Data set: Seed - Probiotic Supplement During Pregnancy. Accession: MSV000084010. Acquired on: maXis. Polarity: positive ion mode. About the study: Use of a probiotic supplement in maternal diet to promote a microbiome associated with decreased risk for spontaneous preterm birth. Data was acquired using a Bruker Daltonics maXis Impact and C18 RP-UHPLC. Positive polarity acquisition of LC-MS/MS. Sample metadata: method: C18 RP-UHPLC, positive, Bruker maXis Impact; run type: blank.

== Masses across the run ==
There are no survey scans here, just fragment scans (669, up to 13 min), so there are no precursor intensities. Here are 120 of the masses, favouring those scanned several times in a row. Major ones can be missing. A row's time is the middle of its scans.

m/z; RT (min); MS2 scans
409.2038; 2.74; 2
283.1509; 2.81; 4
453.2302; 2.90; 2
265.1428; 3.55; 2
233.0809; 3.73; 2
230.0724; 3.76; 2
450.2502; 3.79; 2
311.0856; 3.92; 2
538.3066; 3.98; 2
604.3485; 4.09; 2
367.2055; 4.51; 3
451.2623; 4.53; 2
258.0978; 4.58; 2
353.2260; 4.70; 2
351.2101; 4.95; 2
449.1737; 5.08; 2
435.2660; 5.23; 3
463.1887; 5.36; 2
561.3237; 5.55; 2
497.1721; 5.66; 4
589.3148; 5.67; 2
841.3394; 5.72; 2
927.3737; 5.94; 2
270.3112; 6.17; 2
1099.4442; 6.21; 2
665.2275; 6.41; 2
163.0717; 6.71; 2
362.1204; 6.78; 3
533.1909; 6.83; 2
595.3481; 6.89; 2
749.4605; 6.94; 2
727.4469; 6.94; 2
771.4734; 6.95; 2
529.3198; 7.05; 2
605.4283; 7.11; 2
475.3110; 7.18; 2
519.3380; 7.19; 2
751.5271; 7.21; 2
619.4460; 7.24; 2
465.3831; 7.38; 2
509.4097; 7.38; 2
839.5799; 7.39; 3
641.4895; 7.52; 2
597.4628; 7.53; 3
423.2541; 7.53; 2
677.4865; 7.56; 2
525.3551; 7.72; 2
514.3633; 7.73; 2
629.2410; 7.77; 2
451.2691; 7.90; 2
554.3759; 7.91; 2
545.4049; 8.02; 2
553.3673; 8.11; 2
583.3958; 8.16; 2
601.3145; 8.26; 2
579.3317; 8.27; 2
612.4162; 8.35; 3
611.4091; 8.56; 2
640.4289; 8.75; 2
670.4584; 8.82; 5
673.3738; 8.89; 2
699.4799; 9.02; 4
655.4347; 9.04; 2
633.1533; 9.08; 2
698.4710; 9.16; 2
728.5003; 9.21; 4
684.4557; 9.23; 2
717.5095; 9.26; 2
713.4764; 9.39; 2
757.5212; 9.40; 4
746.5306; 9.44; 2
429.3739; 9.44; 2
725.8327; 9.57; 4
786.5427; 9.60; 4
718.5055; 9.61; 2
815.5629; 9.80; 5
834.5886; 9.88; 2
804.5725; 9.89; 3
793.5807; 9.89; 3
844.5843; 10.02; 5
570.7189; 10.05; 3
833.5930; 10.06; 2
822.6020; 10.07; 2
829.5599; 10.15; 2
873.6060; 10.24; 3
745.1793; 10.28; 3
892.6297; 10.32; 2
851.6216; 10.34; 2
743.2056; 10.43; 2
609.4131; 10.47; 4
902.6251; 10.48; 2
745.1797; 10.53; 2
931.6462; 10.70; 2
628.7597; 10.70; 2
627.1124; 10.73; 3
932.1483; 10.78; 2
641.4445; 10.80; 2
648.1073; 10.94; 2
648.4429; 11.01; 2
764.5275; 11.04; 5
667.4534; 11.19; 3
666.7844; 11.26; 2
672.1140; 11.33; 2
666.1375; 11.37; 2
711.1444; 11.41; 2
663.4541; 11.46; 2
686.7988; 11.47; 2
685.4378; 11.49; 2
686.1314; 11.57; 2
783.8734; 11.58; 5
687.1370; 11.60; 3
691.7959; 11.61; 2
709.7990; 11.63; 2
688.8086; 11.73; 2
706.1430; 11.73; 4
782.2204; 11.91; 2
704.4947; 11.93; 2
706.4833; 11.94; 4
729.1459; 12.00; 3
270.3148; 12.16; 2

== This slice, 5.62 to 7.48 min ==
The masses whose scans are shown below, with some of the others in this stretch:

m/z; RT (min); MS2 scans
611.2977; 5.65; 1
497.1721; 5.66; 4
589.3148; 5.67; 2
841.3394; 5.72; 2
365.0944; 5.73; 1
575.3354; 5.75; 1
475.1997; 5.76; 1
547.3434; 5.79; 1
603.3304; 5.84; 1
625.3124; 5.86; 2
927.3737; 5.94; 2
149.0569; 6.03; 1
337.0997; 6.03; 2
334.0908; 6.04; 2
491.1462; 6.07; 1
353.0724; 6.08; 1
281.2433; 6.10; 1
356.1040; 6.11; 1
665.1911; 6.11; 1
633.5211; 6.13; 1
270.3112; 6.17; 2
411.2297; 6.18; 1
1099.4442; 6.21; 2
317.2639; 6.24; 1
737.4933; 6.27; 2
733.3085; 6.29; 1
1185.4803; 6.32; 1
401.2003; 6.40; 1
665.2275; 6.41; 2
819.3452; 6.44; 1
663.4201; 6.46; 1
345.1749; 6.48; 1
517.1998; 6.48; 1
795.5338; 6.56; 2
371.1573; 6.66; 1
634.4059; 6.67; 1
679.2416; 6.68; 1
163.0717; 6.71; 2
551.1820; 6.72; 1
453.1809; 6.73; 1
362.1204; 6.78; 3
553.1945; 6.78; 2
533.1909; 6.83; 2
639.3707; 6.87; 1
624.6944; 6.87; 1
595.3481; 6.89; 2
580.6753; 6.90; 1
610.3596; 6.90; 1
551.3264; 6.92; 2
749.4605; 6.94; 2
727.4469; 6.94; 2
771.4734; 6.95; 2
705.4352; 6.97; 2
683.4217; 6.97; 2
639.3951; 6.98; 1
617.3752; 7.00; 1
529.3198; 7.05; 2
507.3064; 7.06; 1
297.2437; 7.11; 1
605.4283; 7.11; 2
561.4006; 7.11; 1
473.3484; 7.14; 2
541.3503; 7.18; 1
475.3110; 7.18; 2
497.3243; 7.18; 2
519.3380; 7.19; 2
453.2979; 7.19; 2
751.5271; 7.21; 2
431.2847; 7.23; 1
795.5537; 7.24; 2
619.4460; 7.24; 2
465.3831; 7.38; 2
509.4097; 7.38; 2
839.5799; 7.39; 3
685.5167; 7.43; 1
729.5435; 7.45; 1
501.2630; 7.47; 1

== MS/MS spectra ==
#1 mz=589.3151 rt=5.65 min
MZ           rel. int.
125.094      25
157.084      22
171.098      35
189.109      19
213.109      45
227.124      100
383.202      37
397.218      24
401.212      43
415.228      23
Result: Not annotated.

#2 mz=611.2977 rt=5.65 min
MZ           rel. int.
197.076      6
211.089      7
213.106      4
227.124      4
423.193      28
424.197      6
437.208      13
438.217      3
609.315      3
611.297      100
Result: Tentative composition C29H48NaO12+. This scan alone may not settle the call.

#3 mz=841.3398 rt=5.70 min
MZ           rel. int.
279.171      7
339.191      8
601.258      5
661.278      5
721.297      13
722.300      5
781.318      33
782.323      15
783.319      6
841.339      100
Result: Precursor loses C2H4O2 to 781.318, C6H12O6 to 661.278.

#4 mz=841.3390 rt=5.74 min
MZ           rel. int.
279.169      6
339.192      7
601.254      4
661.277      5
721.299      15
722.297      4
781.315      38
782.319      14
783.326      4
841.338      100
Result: Precursor loses C2H4O2 to 781.315, C6H12O6 to 661.277.

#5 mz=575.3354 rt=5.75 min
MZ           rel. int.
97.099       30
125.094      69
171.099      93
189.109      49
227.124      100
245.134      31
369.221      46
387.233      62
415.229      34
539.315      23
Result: Precursor loses 2 H2O to 539.315. By mass alone: 97.099 C7H13+.

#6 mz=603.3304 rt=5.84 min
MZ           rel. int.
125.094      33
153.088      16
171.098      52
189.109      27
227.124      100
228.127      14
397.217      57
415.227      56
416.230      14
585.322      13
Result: Precursor loses H2O to 585.322.

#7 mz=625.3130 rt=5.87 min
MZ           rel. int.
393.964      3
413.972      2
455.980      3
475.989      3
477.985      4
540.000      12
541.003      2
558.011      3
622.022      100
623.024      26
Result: Tentative composition C30H50NaO12+. Another ion of the same compound would help confirm this. Some main peaks are unassigned, so the spectrum may be mixed.

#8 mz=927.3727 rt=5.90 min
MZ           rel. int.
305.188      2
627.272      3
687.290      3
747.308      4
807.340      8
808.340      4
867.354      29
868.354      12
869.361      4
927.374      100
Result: Precursor loses C2H4O2 to 867.354, C6H12O6 to 747.308.

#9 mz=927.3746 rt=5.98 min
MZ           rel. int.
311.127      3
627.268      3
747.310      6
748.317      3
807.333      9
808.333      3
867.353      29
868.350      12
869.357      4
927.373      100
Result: Precursor loses C2H4O2 to 867.353, C6H12O6 to 747.310.

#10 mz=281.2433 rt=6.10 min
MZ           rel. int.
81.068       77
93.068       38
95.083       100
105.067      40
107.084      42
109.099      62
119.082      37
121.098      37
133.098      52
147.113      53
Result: No annotation.

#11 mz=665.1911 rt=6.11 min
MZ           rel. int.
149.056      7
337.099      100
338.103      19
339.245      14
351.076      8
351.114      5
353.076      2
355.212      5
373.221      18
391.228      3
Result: Unknown.

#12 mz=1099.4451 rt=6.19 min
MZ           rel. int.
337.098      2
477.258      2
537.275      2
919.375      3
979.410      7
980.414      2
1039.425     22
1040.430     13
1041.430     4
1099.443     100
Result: Precursor loses C2H4O2 to 1039.425, C6H12O6 to 919.375.

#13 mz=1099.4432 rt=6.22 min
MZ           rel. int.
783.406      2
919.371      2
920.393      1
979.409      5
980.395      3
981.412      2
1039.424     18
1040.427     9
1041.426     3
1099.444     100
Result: Precursor loses C2H4O2 to 1039.424, C6H12O6 to 919.371.

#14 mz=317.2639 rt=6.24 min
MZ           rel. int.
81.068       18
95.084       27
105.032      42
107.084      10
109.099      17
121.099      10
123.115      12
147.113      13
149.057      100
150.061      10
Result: Unknown.

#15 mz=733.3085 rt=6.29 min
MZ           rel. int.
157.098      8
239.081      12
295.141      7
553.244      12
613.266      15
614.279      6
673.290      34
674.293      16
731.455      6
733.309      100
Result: Precursor loses C2H4O2 to 673.290, C6H12O6 to 553.244.

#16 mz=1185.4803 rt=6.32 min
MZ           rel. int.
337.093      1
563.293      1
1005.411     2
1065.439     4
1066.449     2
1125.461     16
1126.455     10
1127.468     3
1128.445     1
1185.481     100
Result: Precursor loses C2H4O2 to 1125.461, C6H12O6 to 1005.411.

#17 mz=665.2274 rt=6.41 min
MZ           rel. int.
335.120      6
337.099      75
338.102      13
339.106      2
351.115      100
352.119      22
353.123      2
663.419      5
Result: Ranked ion formulas (unconfirmed): C28H41O18+ 0.28; C35H37O13+ 0.15.

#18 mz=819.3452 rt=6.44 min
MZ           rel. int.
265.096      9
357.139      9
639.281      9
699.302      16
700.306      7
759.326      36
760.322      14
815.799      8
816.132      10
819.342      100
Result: Precursor loses C2H4O2 to 759.326, C6H12O6 to 639.281.

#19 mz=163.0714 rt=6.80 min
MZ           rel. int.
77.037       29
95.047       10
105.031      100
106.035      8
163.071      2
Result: Ranked ion formulas (unconfirmed): C5H11N2O4+ 0.20.

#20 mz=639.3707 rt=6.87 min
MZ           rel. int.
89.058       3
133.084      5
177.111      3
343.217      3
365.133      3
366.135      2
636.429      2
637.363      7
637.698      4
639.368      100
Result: No confident match or formula.

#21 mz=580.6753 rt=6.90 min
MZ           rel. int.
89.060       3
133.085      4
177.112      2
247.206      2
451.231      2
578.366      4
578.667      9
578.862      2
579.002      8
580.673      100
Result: By mass alone: 89.060 C4H9O2+.

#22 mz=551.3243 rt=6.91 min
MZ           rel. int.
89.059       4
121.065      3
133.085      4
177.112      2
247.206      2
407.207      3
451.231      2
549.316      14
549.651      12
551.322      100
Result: By mass alone: 89.059 C4H9O2+.

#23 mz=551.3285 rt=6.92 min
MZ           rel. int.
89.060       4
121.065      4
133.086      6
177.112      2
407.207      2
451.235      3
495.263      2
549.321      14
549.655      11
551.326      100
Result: Precursor loses C4H8 to 495.263. By mass alone: 89.060 C4H9O2+.

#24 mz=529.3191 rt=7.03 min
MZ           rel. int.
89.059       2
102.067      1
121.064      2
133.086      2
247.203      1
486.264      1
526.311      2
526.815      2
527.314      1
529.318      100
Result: By mass alone: 89.059 C4H9O2+.

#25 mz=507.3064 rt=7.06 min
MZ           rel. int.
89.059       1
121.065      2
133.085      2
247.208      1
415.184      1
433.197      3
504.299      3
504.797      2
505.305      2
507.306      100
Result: By mass alone: 89.059 C4H9O2+.

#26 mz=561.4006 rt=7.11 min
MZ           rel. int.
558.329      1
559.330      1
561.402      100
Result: Tentative composition C28H58NaO9+. This scan alone may not settle the call.

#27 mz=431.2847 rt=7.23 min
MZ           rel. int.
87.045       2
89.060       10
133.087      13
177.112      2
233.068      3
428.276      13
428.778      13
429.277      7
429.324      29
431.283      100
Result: By mass alone: 89.060 C4H9O2+, 87.045 C4H7O2+.

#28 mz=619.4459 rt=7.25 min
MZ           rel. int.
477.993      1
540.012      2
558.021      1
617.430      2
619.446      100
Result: Tentative composition C31H64NaO10+. Another ion of the same compound would help confirm this.

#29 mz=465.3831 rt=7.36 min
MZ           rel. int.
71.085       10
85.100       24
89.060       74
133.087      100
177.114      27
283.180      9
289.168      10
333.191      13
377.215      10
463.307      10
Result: Ion C25H53O7+, likely [M+H]+ of C25H52O7; structure open. This scan alone may not settle the call.
Chance of each structure for C25H52O7 [M+H]+: CCCCCCCCCCCCCOCCOCCOCCOCCOCCOCCO: 24%; CC(C)CCCCCCCCCCOCCOCCOCCOCCOCCOCCO: 3%; other: 73%
Peak assignments: 85.100 = C6H13+; 71.085 = C5H11+

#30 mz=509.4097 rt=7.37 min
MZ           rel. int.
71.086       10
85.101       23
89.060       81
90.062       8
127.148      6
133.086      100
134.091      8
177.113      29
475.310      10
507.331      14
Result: Ion C27H57O8+, likely [M+H]+ of C27H56O8; structure open. This scan alone may not settle the call.
Chance of each structure for C27H56O8 [M+H]+: CCCCCCCCCCCCCOCCOCCOCCOCCOCCOCCOCCO: 10%; CC(C)CCCCCCCCCCOCCOCCOCCOCCOCCOCCOCCO: 8%; other: 82%
Peak assignments: 127.148 = C9H19+; 85.101 = C6H13+; 71.086 = C5H11+

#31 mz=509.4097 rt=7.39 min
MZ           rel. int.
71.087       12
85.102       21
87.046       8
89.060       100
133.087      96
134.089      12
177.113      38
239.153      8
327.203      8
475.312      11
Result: Tentative composition C27H57O8+.
Chance of each structure for C27H56O8 [M+H]+: CCCCCCCCCCCCCOCCOCCOCCOCCOCCOCCOCCO: 21%; CC(C)CCCCCCCCCCOCCOCCOCCOCCOCCOCCOCCO: 4%; other: 75%
Peak assignments: 327.203 = C14H31O8+ (loss of C13H26); 85.102 = C6H13+; 71.087 = C5H11+

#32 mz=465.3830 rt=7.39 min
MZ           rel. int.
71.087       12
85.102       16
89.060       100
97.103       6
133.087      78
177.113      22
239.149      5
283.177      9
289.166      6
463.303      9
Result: [M+H]+ of C25H52O7; a weak lead is CCCCCCCCCCCCCOCCOCCOCCOCCOCCOCCO or something close to it. Class: Organooxygen compounds.
Chance of each structure for C25H52O7 [M+H]+: CCCCCCCCCCCCCOCCOCCOCCOCCOCCOCCO: 42%; CC(C)CCCCCCCCCCOCCOCCOCCOCCOCCOCCO: 5%; other: 53%
Peak assignments: 283.177 = C12H27O7+ (loss of C13H26); 239.149 = C10H23O6+; 97.103 = C7H13+; 85.102 = C6H13+; 71.087 = C5H11+

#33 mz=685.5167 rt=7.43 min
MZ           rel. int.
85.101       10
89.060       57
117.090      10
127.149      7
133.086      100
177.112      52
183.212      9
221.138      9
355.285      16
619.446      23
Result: Ion C35H73O12+, likely [M+H]+ of C35H72O12; structure open.
Chance of each structure for C35H72O12 [M+H]+: CCCCCCCCCCCCCOCCOCCOCCOCCOCCOCCOCCOCCOCCOCCOCCO: 42%; CC(C)CCCCCCCCCCOCCOCCOCCOCCOCCOCCOCCOCCOCCOCCOCCO: 5%; other: 53%
Peak assignments: 619.446 = C33H63O10+; 355.285 = C21H39O4+; 221.138 = C10H21O5+; 183.212 = C13H27+; 177.112 = C8H17O4+; 133.086 = C6H13O3+; 127.149 = C9H19+; 117.090 = C6H13O2+; 89.060 = C4H9O2+; 85.101 = C6H13+

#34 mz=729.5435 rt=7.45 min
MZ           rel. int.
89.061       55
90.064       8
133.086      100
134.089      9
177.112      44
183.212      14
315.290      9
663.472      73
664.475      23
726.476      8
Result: Tentative composition C37H77O13+. This scan alone may not settle the call.
Chance of each structure for C37H76O13 [M+H]+: CCCCCCCCCCCCCOCCOCCOCCOCCOCCOCCOCCOCCOCCOCCOCCOCCO: 18%; other: 82%
Peak assignments: 663.472 = C35H67O11+; 315.290 = C19H39O3+; 183.212 = C13H27+; 177.112 = C8H17O4+; 133.086 = C6H13O3+; 89.061 = C4H9O2+

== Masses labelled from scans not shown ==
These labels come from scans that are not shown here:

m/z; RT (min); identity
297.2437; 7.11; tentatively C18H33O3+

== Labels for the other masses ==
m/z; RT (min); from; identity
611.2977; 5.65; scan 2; tentatively C29H48NaO12+
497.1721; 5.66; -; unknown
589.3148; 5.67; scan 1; unknown
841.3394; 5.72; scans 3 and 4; unknown
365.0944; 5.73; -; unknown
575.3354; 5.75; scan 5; unknown
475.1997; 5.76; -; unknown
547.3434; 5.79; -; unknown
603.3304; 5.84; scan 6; unknown
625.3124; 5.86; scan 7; tentatively C30H50NaO12+ (the spectrum may be mixed)
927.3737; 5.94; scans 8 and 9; unknown
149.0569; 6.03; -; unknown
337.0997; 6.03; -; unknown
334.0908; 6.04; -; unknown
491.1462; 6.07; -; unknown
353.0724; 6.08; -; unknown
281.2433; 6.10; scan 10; unknown
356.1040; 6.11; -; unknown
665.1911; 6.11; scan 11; unknown
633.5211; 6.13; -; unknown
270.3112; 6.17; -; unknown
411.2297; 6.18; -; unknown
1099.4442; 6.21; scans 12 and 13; unknown
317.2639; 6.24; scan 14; unknown
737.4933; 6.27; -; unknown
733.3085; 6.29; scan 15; unknown
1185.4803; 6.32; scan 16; unknown
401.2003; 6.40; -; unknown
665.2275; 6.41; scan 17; unknown
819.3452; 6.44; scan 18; unknown
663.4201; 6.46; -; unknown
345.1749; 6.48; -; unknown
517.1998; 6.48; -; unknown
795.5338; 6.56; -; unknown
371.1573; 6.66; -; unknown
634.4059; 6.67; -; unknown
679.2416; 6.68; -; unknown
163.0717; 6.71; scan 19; unknown
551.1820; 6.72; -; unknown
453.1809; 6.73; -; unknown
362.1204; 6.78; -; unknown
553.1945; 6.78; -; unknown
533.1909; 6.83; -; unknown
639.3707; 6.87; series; probably an ethoxylated polymer, in a series with steps of C2H4O
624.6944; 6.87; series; probably an ethoxylated polymer, in a series with steps of C2H4O
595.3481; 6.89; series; probably an ethoxylated polymer, in a series with steps of C2H4O
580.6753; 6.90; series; probably an ethoxylated polymer, in a series with steps of C2H4O
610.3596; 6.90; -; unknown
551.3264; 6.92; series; probably an ethoxylated polymer, in a series with steps of C2H4O
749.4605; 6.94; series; probably an ethoxylated polymer, in a series with steps of C2H4O
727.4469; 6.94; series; probably an ethoxylated polymer, in a series with steps of C2H4O
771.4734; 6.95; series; probably an ethoxylated polymer, in a series with steps of C2H4O
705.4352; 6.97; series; probably an ethoxylated polymer, in a series with steps of C2H4O
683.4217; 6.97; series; probably an ethoxylated polymer, in a series with steps of C2H4O
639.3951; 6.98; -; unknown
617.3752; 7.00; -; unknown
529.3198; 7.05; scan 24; unknown
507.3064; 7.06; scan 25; unknown
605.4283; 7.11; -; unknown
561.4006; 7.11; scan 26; tentatively C28H58NaO9+
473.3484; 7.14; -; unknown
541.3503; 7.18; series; probably an ethoxylated polymer, in a series with steps of C2H4O
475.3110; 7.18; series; probably an ethoxylated polymer, in a series with steps of C2H4O
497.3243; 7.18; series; probably an ethoxylated polymer, in a series with steps of C2H4O
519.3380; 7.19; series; probably an ethoxylated polymer, in a series with steps of C2H4O
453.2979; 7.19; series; probably an ethoxylated polymer, in a series with steps of C2H4O
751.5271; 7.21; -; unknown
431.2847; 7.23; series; probably an ethoxylated polymer, in a series with steps of C2H4O
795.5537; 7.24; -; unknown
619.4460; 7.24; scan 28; tentatively C31H64NaO10+
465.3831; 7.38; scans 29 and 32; tentatively CCCCCCCCCCCCCOCCOCCOCCOCCOCCOCCO or an isomer, C25H52O7 [M+H]+, usually a lab contaminant
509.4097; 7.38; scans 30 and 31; probably C27H56O8 [M+H]+, in a PEG-type series, so probably a contaminant
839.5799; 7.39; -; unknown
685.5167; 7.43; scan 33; probably C35H72O12 [M+H]+, in a PEG-type series, so probably a contaminant
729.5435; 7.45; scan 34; tentatively C37H77O13+, in a PEG-type series, so probably a contaminant
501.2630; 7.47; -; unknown